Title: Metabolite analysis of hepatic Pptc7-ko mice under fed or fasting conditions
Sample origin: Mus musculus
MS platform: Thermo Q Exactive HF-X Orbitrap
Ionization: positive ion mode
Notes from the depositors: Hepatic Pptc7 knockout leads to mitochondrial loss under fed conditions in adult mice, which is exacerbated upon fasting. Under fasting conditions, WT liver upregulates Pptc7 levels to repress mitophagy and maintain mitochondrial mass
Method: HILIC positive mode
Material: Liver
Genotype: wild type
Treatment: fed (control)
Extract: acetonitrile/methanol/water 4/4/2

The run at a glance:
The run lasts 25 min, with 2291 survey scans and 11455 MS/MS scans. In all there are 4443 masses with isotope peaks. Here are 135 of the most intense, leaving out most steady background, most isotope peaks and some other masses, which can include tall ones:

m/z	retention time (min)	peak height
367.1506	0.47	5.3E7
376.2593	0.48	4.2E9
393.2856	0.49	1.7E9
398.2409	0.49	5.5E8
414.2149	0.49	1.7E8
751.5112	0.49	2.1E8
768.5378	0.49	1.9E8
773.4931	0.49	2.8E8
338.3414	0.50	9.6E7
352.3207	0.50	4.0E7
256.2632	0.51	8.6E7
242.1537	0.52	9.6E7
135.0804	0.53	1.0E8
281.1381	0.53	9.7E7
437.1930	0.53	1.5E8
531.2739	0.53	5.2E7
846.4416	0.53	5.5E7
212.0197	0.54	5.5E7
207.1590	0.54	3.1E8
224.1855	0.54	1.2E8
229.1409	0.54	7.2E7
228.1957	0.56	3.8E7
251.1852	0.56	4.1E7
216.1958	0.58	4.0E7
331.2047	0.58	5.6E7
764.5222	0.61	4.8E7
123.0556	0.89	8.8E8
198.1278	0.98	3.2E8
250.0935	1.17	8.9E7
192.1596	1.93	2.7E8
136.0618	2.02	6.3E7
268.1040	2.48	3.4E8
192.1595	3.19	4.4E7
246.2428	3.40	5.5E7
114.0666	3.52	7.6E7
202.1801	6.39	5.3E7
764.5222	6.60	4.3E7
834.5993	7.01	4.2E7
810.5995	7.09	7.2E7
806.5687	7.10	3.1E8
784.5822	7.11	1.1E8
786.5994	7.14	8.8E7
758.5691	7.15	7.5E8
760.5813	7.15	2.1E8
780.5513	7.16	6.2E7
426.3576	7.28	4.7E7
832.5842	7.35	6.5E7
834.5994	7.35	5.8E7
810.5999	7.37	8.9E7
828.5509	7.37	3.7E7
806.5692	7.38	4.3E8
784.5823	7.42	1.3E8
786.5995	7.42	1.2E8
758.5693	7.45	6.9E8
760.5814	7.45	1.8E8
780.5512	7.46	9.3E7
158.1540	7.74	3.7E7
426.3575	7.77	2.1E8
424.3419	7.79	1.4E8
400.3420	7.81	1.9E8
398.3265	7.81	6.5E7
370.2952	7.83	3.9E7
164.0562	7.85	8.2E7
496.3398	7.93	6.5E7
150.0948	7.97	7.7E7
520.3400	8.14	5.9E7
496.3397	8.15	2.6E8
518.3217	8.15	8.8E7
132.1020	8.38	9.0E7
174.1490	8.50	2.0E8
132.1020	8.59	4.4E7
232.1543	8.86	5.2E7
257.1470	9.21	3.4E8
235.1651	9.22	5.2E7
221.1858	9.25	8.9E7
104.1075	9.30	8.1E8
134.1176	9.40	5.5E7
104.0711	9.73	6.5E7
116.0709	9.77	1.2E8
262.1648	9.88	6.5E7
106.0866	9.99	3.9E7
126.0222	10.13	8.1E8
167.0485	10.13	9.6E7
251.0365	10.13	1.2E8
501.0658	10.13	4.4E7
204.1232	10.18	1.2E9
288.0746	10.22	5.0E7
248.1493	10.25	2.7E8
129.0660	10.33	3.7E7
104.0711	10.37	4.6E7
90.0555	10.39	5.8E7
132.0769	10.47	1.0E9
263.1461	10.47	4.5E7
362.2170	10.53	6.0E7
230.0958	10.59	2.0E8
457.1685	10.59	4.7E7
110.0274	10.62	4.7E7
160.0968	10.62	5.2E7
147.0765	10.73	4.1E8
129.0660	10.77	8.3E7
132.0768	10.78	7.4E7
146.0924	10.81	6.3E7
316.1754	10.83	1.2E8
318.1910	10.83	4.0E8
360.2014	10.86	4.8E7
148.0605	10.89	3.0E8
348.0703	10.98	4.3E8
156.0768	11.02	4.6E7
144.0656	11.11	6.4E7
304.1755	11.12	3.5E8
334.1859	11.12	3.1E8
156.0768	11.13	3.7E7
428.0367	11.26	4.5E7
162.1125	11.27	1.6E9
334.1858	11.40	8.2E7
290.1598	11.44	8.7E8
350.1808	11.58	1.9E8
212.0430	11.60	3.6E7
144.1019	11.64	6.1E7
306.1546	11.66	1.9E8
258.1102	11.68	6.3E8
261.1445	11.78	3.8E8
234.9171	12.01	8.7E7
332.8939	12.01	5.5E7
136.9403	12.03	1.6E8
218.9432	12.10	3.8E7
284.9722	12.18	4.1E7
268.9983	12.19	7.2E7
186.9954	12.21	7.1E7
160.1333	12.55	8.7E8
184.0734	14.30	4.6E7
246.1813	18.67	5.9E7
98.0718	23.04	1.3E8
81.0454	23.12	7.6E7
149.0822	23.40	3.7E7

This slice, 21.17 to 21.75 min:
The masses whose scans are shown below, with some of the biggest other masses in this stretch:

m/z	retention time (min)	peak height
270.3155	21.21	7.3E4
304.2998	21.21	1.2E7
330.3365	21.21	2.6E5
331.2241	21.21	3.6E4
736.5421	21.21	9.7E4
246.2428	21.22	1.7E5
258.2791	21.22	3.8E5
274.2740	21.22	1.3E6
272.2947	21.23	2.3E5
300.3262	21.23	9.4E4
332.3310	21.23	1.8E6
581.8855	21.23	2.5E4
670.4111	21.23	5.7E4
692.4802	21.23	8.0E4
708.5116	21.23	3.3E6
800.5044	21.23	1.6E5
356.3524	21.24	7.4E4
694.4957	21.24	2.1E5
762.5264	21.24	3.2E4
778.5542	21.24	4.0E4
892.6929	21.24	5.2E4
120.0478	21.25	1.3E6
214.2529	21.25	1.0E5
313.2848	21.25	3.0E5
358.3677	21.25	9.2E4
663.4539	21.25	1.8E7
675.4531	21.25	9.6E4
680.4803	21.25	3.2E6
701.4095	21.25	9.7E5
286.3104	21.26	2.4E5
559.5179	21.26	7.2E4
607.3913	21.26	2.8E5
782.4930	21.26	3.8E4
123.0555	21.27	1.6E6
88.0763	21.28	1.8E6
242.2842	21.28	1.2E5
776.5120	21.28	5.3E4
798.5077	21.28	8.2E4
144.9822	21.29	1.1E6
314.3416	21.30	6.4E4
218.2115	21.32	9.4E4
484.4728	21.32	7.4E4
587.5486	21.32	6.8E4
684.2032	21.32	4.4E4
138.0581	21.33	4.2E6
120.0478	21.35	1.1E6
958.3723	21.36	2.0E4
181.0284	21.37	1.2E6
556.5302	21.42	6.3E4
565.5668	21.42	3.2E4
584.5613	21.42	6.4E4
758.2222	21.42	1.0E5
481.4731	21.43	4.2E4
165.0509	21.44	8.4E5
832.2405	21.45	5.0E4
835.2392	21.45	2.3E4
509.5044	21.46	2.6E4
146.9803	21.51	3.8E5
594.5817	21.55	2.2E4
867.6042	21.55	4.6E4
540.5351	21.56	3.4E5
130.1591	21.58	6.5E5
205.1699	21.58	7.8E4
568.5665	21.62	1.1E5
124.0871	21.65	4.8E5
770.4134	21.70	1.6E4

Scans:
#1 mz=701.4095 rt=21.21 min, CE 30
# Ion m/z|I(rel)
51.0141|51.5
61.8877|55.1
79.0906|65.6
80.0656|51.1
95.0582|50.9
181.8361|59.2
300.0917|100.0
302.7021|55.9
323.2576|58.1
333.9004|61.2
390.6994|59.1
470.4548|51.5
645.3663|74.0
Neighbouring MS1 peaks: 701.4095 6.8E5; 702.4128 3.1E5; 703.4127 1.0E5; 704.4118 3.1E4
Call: Ion formula C42H63KO4P+; adduct and structure open. Another ion of the same compound would help confirm this.

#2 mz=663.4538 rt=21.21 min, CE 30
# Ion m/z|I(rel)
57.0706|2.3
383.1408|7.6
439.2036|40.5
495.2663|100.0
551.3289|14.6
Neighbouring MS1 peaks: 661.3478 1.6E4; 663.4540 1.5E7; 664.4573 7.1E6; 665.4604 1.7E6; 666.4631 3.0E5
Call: [M+H]+ of C42H63O4P; probably Tris(2,4-di-tert-butylphenyl)phosphate, CC(C)(C)c1ccc(OP(=O)(Oc2ccc(C(C)(C)C)cc2C(C)(C)C)Oc2ccc(C(C)(C)C)cc2C(C)(C)C)c(C(C)(C)C)c1 or a near isomer. Estimated probability 0.83.
Fragment ions: m/z 551.3289 C34H48O4P+; m/z 495.2663 C30H40O4P+; m/z 439.2036 C26H32O4P+; m/z 383.1408 C22H24O4P+
Structure candidates for C42H63O4P [M+H]+, most likely first: Tris(2,4-di-tert-butylphenyl)phosphate, CC(C)(C)c1ccc(OP(=O)(Oc2ccc(C(C)(C)C)cc2C(C)(C)C)Oc2ccc(C(C)(C)C)cc2C(C)(C)C)c(C(C)(C)C)c1, p=43%; tris(3,5-ditert-butylphenyl) phosphate, CC(C)(C)c1cc(OP(=O)(Oc2cc(C(C)(C)C)cc(C(C)(C)C)c2)Oc2cc(C(C)(C)C)cc(C(C)(C)C)c2)cc(C(C)(C)C)c1, p=3%; other, p=54%

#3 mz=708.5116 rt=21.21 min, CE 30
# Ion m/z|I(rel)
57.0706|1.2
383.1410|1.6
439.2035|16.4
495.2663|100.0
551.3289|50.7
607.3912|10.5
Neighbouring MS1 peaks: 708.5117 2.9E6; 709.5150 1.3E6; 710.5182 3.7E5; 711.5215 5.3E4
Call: Tentative formulas, best first: C44H71NO4P+ 0.29. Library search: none.

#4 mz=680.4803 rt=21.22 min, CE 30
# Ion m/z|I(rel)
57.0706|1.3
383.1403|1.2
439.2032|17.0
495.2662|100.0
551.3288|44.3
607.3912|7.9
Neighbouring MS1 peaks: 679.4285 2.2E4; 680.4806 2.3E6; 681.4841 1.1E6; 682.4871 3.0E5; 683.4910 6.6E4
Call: [M+NH4]+ of C42H63O4P; a weak lead is Tris(2,4-di-tert-butylphenyl)phosphate, CC(C)(C)c1ccc(OP(=O)(Oc2ccc(C(C)(C)C)cc2C(C)(C)C)Oc2ccc(C(C)(C)C)cc2C(C)(C)C)c(C(C)(C)C)c1 or something close to it. Estimated probability 0.63.
Fragment ions: m/z 607.3912 C38H56O4P+; m/z 551.3288 C34H48O4P+; m/z 495.2662 C30H40O4P+; m/z 439.2032 C26H32O4P+
Structure candidates for C42H63O4P [M+NH4]+, most likely first: Tris(2,4-di-tert-butylphenyl)phosphate, CC(C)(C)c1ccc(OP(=O)(Oc2ccc(C(C)(C)C)cc2C(C)(C)C)Oc2ccc(C(C)(C)C)cc2C(C)(C)C)c(C(C)(C)C)c1, p=32%; other, p=68%

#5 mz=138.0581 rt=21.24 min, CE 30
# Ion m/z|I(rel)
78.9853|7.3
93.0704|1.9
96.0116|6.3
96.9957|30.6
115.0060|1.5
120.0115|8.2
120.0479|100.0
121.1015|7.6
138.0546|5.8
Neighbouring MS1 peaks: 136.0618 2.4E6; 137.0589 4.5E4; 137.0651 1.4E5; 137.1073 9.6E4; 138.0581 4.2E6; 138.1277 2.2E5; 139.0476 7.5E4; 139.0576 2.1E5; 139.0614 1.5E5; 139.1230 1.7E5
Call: Mass differences fit H2O to 120.0479. Formula: undetermined. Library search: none.

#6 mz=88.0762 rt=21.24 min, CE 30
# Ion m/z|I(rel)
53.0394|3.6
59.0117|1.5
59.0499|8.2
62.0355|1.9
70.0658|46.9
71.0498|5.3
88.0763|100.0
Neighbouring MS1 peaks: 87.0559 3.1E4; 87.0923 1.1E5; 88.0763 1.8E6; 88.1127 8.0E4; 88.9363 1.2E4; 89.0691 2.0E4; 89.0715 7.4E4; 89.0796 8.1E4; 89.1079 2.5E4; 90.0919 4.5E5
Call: C4H10NO+; most likely C4H9NO as [M+H]+. No structure assigned. Estimated probability 0.87.
Fragment ions: m/z 88.0763 precursor; m/z 71.0498 C4H7O+; m/z 70.0658 C4H8N+; m/z 59.0499 C3H7O+; m/z 53.0394 C4H5+
Structure candidates for C4H9NO [M+H]+, most likely first: 3-aminobut-3-en-2-ol, C=C(N)C(C)O, p=12%; 1-aminobut-3-en-1-ol, C=CCC(N)O, p=4%; 2-methylazetidin-2-ol, CC1(O)CCN1, p=4%; other, p=80%

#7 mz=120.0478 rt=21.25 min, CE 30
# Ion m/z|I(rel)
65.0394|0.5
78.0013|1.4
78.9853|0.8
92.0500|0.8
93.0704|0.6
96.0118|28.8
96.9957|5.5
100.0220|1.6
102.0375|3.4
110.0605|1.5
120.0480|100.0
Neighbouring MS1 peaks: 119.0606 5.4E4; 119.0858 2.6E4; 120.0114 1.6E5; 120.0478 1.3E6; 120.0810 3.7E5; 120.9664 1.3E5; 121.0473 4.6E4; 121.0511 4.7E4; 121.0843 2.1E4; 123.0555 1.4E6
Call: Mass differences fit H2O to 102.0375. Formula: undetermined. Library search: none.

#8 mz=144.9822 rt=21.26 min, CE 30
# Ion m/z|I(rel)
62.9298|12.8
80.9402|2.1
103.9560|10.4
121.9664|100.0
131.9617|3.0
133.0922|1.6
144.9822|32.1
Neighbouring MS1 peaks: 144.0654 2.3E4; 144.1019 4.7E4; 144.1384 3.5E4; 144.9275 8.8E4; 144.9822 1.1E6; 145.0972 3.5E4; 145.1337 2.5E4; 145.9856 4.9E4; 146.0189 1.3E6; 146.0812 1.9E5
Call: Likely inorganic or metal-containing ion. Estimated probability 0.80.

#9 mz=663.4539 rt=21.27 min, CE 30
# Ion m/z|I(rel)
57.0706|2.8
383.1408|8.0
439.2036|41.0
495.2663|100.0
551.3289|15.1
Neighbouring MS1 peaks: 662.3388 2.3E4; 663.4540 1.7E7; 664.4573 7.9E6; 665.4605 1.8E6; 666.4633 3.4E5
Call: [M+H]+ of C42H63O4P; probably Tris(2,4-di-tert-butylphenyl)phosphate, CC(C)(C)c1ccc(OP(=O)(Oc2ccc(C(C)(C)C)cc2C(C)(C)C)Oc2ccc(C(C)(C)C)cc2C(C)(C)C)c(C(C)(C)C)c1 or a near isomer. Estimated probability 0.83. Likely class: Organic phosphoric acids and derivatives.
Fragment ions: m/z 551.3289 C34H48O4P+; m/z 495.2663 C30H40O4P+; m/z 439.2036 C26H32O4P+; m/z 383.1408 C22H24O4P+
Structure candidates for C42H63O4P [M+H]+, most likely first: Tris(2,4-di-tert-butylphenyl)phosphate, CC(C)(C)c1ccc(OP(=O)(Oc2ccc(C(C)(C)C)cc2C(C)(C)C)Oc2ccc(C(C)(C)C)cc2C(C)(C)C)c(C(C)(C)C)c1, p=43%; tris(3,5-ditert-butylphenyl) phosphate, CC(C)(C)c1cc(OP(=O)(Oc2cc(C(C)(C)C)cc(C(C)(C)C)c2)Oc2cc(C(C)(C)C)cc(C(C)(C)C)c2)cc(C(C)(C)C)c1, p=3%; other, p=54%

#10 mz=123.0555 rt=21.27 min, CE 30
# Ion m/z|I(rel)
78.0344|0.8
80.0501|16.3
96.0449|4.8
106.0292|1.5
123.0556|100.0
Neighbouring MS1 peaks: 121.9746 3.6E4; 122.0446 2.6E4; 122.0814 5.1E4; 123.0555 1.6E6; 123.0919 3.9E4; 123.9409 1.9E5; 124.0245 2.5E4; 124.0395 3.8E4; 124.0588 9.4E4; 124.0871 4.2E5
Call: Tentatively Nicotinamide, NC(=O)c1cccnc1 (C6H6N2O, [M+H]+). Estimated probability 0.65. Likely class: Pyridines and derivatives.
Fragment ions: m/z 123.0556 precursor; m/z 106.0292 C6H4NO+; m/z 96.0449 C5H6NO+; m/z 80.0501 C5H6N+; m/z 78.0344 C5H4N+
Structure candidates for C6H6N2O [M+H]+, most likely first: Nicotinamide, NC(=O)c1cccnc1, p=65%; other, p=35%

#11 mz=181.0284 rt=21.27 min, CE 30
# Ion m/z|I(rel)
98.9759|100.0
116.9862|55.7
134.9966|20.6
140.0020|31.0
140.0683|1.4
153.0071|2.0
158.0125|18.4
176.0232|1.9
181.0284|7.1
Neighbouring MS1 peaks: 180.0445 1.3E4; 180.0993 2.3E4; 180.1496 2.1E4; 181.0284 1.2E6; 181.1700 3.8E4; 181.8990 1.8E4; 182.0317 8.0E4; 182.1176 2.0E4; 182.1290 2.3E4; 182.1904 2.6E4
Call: Probably not a sample metabolite as such: calcium adduct ion, CaC6H9N2O2+. Estimated probability 0.89.

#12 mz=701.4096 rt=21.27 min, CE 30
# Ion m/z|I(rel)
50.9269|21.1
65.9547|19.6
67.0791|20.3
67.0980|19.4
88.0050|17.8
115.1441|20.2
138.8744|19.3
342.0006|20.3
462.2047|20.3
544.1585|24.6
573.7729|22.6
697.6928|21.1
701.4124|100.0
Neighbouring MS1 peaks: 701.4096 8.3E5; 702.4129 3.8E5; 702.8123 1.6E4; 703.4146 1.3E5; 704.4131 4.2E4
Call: Ion formula C42H63KO4P+; adduct and structure open. Another ion of the same compound would help confirm this. Some main peaks are unassigned, so the spectrum may be mixed.

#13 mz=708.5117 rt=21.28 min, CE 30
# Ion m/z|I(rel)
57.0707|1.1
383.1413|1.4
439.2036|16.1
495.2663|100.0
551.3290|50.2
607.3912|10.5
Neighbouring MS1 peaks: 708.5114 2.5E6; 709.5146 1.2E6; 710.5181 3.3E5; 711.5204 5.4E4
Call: Tentative formulas, best first: C44H71NO4P+ 0.29. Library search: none.

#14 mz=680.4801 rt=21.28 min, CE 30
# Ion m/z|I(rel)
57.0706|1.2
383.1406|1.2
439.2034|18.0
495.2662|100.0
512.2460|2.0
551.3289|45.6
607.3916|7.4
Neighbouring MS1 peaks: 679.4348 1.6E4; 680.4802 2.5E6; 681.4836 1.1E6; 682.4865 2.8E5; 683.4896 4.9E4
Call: [M+NH4]+ of C42H63O4P; a weak lead is Tris(2,4-di-tert-butylphenyl)phosphate, CC(C)(C)c1ccc(OP(=O)(Oc2ccc(C(C)(C)C)cc2C(C)(C)C)Oc2ccc(C(C)(C)C)cc2C(C)(C)C)c(C(C)(C)C)c1 or something close to it. Estimated probability 0.63.
Fragment ions: m/z 607.3916 C38H56O4P+; m/z 551.3289 C34H48O4P+; m/z 495.2662 C30H40O4P+; m/z 439.2034 C26H32O4P+
Structure candidates for C42H63O4P [M+NH4]+, most likely first: Tris(2,4-di-tert-butylphenyl)phosphate, CC(C)(C)c1ccc(OP(=O)(Oc2ccc(C(C)(C)C)cc2C(C)(C)C)Oc2ccc(C(C)(C)C)cc2C(C)(C)C)c(C(C)(C)C)c1, p=32%; other, p=68%

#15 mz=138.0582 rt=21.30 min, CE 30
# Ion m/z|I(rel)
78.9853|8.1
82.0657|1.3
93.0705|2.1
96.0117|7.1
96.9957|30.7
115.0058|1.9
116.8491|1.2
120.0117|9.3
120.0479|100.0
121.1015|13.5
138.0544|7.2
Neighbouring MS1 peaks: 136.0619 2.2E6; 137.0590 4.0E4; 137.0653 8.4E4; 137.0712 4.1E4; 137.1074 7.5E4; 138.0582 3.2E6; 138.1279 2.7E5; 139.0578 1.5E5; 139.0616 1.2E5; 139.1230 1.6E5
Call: Mass differences fit H2O to 120.0479. Formula: undetermined. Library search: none.

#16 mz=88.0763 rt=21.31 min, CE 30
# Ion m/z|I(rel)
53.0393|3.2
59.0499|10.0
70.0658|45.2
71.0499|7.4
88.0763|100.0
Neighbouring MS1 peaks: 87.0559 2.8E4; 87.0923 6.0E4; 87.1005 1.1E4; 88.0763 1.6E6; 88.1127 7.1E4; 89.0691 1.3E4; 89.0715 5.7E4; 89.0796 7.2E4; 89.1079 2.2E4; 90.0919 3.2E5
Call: C4H10NO+; most likely C4H9NO as [M+H]+. No structure assigned. Estimated probability 0.87.
Fragment ions: m/z 88.0763 precursor; m/z 71.0499 C4H7O+; m/z 70.0658 C4H8N+; m/z 59.0499 C3H7O+; m/z 53.0393 C4H5+
Structure candidates for C4H9NO [M+H]+, most likely first: 3-aminobut-3-en-2-ol, C=C(N)C(C)O, p=12%; 1-aminobut-3-en-1-ol, C=CCC(N)O, p=4%; 2-methylazetidin-2-ol, CC1(O)CCN1, p=4%; other, p=80%

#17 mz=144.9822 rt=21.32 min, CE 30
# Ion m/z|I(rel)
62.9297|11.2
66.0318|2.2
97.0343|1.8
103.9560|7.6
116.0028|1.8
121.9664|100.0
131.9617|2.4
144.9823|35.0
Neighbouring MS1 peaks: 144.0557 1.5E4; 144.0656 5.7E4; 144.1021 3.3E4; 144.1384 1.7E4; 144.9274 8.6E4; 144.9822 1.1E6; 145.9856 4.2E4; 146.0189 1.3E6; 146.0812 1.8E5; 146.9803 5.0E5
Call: Likely inorganic or metal-containing ion. Estimated probability 0.80.

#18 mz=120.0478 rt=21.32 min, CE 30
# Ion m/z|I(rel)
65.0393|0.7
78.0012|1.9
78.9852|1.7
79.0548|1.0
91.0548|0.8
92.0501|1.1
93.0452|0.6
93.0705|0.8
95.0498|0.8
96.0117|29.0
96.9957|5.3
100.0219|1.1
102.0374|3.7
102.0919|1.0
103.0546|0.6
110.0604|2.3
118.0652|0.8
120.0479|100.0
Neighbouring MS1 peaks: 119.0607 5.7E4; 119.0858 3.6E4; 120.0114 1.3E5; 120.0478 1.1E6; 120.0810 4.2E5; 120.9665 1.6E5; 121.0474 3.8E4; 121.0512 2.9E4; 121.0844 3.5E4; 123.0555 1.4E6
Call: Mass differences fit H2O to 102.0374. Formula: undetermined. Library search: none.

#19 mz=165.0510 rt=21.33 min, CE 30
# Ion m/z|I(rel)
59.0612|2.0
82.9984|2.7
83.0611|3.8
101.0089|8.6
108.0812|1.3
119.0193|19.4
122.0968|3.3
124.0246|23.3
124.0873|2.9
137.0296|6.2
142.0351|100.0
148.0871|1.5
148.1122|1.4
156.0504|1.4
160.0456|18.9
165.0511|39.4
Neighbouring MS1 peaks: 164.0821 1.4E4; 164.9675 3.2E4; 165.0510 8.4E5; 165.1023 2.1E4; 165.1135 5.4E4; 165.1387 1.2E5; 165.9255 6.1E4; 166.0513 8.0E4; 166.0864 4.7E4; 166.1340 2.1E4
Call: Probably not a sample metabolite as such: magnesium adduct ion, MgC6H9N2O2+. Estimated probability 0.94.

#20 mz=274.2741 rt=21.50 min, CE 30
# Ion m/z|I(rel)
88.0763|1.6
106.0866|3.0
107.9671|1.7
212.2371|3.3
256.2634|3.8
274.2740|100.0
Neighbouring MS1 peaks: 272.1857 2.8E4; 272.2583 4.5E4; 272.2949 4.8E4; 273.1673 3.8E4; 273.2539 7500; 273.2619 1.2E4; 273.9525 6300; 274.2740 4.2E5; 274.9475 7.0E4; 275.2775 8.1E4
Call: C16H36NO2+; most likely C16H35NO2 as [M+H]+. No structure assigned. Estimated probability 0.82.
Fragment ions: m/z 274.2740 precursor; m/z 256.2634 C16H34NO+; m/z 212.2371 C14H30N+; m/z 106.0866 C4H12NO2+; m/z 88.0763 C4H10NO+
Structure candidates for C16H35NO2 [M+H]+, most likely first: Lauryldiethanolamine, CCCCCCCCCCCCN(CCO)CCO, p=32%; other, p=68%

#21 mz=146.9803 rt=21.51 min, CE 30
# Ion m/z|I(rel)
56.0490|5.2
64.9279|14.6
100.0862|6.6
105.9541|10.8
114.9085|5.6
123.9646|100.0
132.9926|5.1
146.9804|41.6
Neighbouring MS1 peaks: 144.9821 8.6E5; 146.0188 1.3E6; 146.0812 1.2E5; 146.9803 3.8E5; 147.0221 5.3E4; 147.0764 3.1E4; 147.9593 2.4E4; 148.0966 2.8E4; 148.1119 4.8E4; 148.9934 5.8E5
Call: Probably not a sample metabolite as such: magnesium adduct ion, MgC2H4N2O2Cl+. Estimated probability 0.69.

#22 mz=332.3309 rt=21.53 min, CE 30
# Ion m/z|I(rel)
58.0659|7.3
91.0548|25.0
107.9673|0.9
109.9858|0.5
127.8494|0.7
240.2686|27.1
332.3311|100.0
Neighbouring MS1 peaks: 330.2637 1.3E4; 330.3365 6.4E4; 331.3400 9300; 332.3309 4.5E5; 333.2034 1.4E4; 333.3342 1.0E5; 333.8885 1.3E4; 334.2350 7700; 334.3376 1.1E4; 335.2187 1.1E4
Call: [M]+ of C23H42N: Benzyl-dimethyl-tetradecylammonium, CCCCCCCCCCCCCC[N+](C)(C)Cc1ccccc1, or an isomer much like it. Estimated probability 0.96. Likely class: Benzene and substituted derivatives.
Fragment ions: m/z 332.3311 precursor; m/z 240.2686 C16H34N+; m/z 91.0548 C7H7+; m/z 58.0659 C3H8N+

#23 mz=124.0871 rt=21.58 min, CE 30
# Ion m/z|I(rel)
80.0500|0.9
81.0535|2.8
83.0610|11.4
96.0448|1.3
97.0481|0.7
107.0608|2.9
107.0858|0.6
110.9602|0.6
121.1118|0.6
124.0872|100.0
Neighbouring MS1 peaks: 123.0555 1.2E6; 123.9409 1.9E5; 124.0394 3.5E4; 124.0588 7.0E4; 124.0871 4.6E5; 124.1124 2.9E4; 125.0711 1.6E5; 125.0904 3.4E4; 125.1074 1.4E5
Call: Ion formula C6H10N3+; adduct and structure open. Estimated probability 1.00.
Fragment ions: m/z 124.0872 precursor; m/z 107.0608 C6H7N2+; m/z 83.0610 C4H7N2+; m/z 80.0500 C5H6N+

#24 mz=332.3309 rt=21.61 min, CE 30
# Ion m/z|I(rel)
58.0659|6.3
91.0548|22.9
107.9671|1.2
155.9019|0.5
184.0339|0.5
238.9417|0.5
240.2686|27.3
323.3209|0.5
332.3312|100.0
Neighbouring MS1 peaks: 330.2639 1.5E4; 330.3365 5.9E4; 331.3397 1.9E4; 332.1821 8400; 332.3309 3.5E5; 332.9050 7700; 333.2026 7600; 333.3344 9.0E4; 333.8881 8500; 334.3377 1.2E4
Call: Ion formula C23H42N+; adduct and structure open. Estimated probability 1.00. Likely class: Benzene and substituted derivatives.
Fragment ions: m/z 332.3312 precursor; m/z 240.2686 C16H34N+; m/z 91.0548 C7H7+; m/z 58.0659 C3H8N+

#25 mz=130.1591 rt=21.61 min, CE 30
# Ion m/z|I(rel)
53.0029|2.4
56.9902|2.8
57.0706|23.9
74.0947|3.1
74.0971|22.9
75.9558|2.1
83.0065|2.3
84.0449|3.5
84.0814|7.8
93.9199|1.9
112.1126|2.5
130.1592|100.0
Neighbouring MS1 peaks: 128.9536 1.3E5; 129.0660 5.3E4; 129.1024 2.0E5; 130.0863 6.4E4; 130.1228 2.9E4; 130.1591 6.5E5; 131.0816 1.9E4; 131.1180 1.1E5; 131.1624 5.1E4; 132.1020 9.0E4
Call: Ion formula C8H20N+; adduct and structure open. Estimated probability 0.99. Likely class: Organonitrogen compounds.
Fragment ions: m/z 130.1592 precursor; m/z 74.0971 C4H12N+; m/z 57.0706 C4H9+

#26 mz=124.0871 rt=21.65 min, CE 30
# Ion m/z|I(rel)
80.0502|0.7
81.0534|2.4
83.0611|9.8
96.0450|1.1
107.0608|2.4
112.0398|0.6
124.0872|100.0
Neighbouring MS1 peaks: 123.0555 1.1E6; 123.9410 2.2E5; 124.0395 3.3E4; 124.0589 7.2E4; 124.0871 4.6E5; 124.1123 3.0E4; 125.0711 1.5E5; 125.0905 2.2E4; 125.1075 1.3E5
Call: Ion formula C6H10N3+; adduct and structure open. Estimated probability 1.00. Likely class: Diazines.
Fragment ions: m/z 124.0872 precursor; m/z 107.0608 C6H7N2+; m/z 83.0611 C4H7N2+; m/z 80.0502 C5H6N+

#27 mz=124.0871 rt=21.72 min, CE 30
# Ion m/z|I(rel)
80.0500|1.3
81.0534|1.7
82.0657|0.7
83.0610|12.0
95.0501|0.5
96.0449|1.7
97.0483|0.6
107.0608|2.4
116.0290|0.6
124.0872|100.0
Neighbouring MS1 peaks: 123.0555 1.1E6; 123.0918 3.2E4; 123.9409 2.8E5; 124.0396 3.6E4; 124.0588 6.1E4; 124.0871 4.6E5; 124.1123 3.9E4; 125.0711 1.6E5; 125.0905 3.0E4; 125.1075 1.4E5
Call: Ion formula C6H10N3+; adduct and structure open. Estimated probability 1.00. Likely class: Diazines.
Fragment ions: m/z 124.0872 precursor; m/z 107.0608 C6H7N2+; m/z 83.0610 C4H7N2+; m/z 82.0657 C5H8N+; m/z 80.0500 C5H6N+

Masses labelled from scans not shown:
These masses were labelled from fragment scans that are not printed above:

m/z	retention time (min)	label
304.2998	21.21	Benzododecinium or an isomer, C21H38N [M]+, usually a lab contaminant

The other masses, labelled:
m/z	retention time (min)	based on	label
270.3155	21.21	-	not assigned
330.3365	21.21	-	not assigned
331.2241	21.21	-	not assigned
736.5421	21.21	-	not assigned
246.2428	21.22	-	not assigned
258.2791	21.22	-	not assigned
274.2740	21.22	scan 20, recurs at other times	probably C16H35NO2 [M+H]+ (perhaps background, or a peak's tail)
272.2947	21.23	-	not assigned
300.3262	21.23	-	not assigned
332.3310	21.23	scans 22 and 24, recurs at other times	Benzyl-dimethyl-tetradecylammonium or an isomer, C23H42N [M]+, usually a lab contaminant (perhaps background, or a peak's tail)
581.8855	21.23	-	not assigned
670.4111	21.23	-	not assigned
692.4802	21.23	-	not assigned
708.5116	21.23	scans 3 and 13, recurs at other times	not assigned (perhaps background, or a peak's tail)
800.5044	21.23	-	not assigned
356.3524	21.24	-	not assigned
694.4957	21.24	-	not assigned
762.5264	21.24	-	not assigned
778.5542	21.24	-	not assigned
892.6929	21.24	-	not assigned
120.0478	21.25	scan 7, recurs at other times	not assigned (perhaps background, or a peak's tail)
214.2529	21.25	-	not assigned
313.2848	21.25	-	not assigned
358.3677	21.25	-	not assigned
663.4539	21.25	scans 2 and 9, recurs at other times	likely Tris(2,4-di-tert-butylphenyl)phosphate or an isomer, C42H63O4P [M+H]+, usually a lab contaminant (perhaps background, or a peak's tail)
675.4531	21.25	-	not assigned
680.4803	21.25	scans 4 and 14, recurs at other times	tentatively Tris(2,4-di-tert-butylphenyl)phosphate or an isomer, C42H63O4P [M+NH4]+, usually a lab contaminant (perhaps background, or a peak's tail)
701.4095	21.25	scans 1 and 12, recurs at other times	probably C42H63KO4P+ (perhaps background, or a peak's tail)
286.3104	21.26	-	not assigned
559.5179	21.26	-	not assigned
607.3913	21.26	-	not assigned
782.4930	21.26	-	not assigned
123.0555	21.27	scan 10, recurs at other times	tentatively Nicotinamide, C6H6N2O [M+H]+ (perhaps background, or a peak's tail)
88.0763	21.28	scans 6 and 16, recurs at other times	probably C4H9NO [M+H]+ (perhaps background, or a peak's tail)
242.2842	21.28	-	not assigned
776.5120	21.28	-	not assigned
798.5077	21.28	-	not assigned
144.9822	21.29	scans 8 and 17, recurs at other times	probably an inorganic or metal-containing ion (perhaps background, or a peak's tail)
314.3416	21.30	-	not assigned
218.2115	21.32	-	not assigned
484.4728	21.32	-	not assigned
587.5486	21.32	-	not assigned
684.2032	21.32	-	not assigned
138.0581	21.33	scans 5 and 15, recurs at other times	not assigned (perhaps background, or a peak's tail)
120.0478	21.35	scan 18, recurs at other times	not assigned (perhaps background, or a peak's tail)
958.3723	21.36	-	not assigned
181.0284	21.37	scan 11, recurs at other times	probably a calcium adduct ion (perhaps background, or a peak's tail)
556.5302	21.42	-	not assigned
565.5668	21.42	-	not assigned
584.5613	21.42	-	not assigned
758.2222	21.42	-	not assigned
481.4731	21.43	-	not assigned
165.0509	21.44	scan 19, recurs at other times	probably a magnesium adduct ion (perhaps background, or a peak's tail)
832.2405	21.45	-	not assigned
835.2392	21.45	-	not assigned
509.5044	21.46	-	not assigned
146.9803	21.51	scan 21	probably a magnesium adduct ion
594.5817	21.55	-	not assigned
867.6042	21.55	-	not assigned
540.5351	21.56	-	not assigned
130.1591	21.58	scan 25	C8H20N+
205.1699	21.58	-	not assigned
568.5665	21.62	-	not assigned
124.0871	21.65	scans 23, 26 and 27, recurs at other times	C6H10N3+ (perhaps background, or a peak's tail)
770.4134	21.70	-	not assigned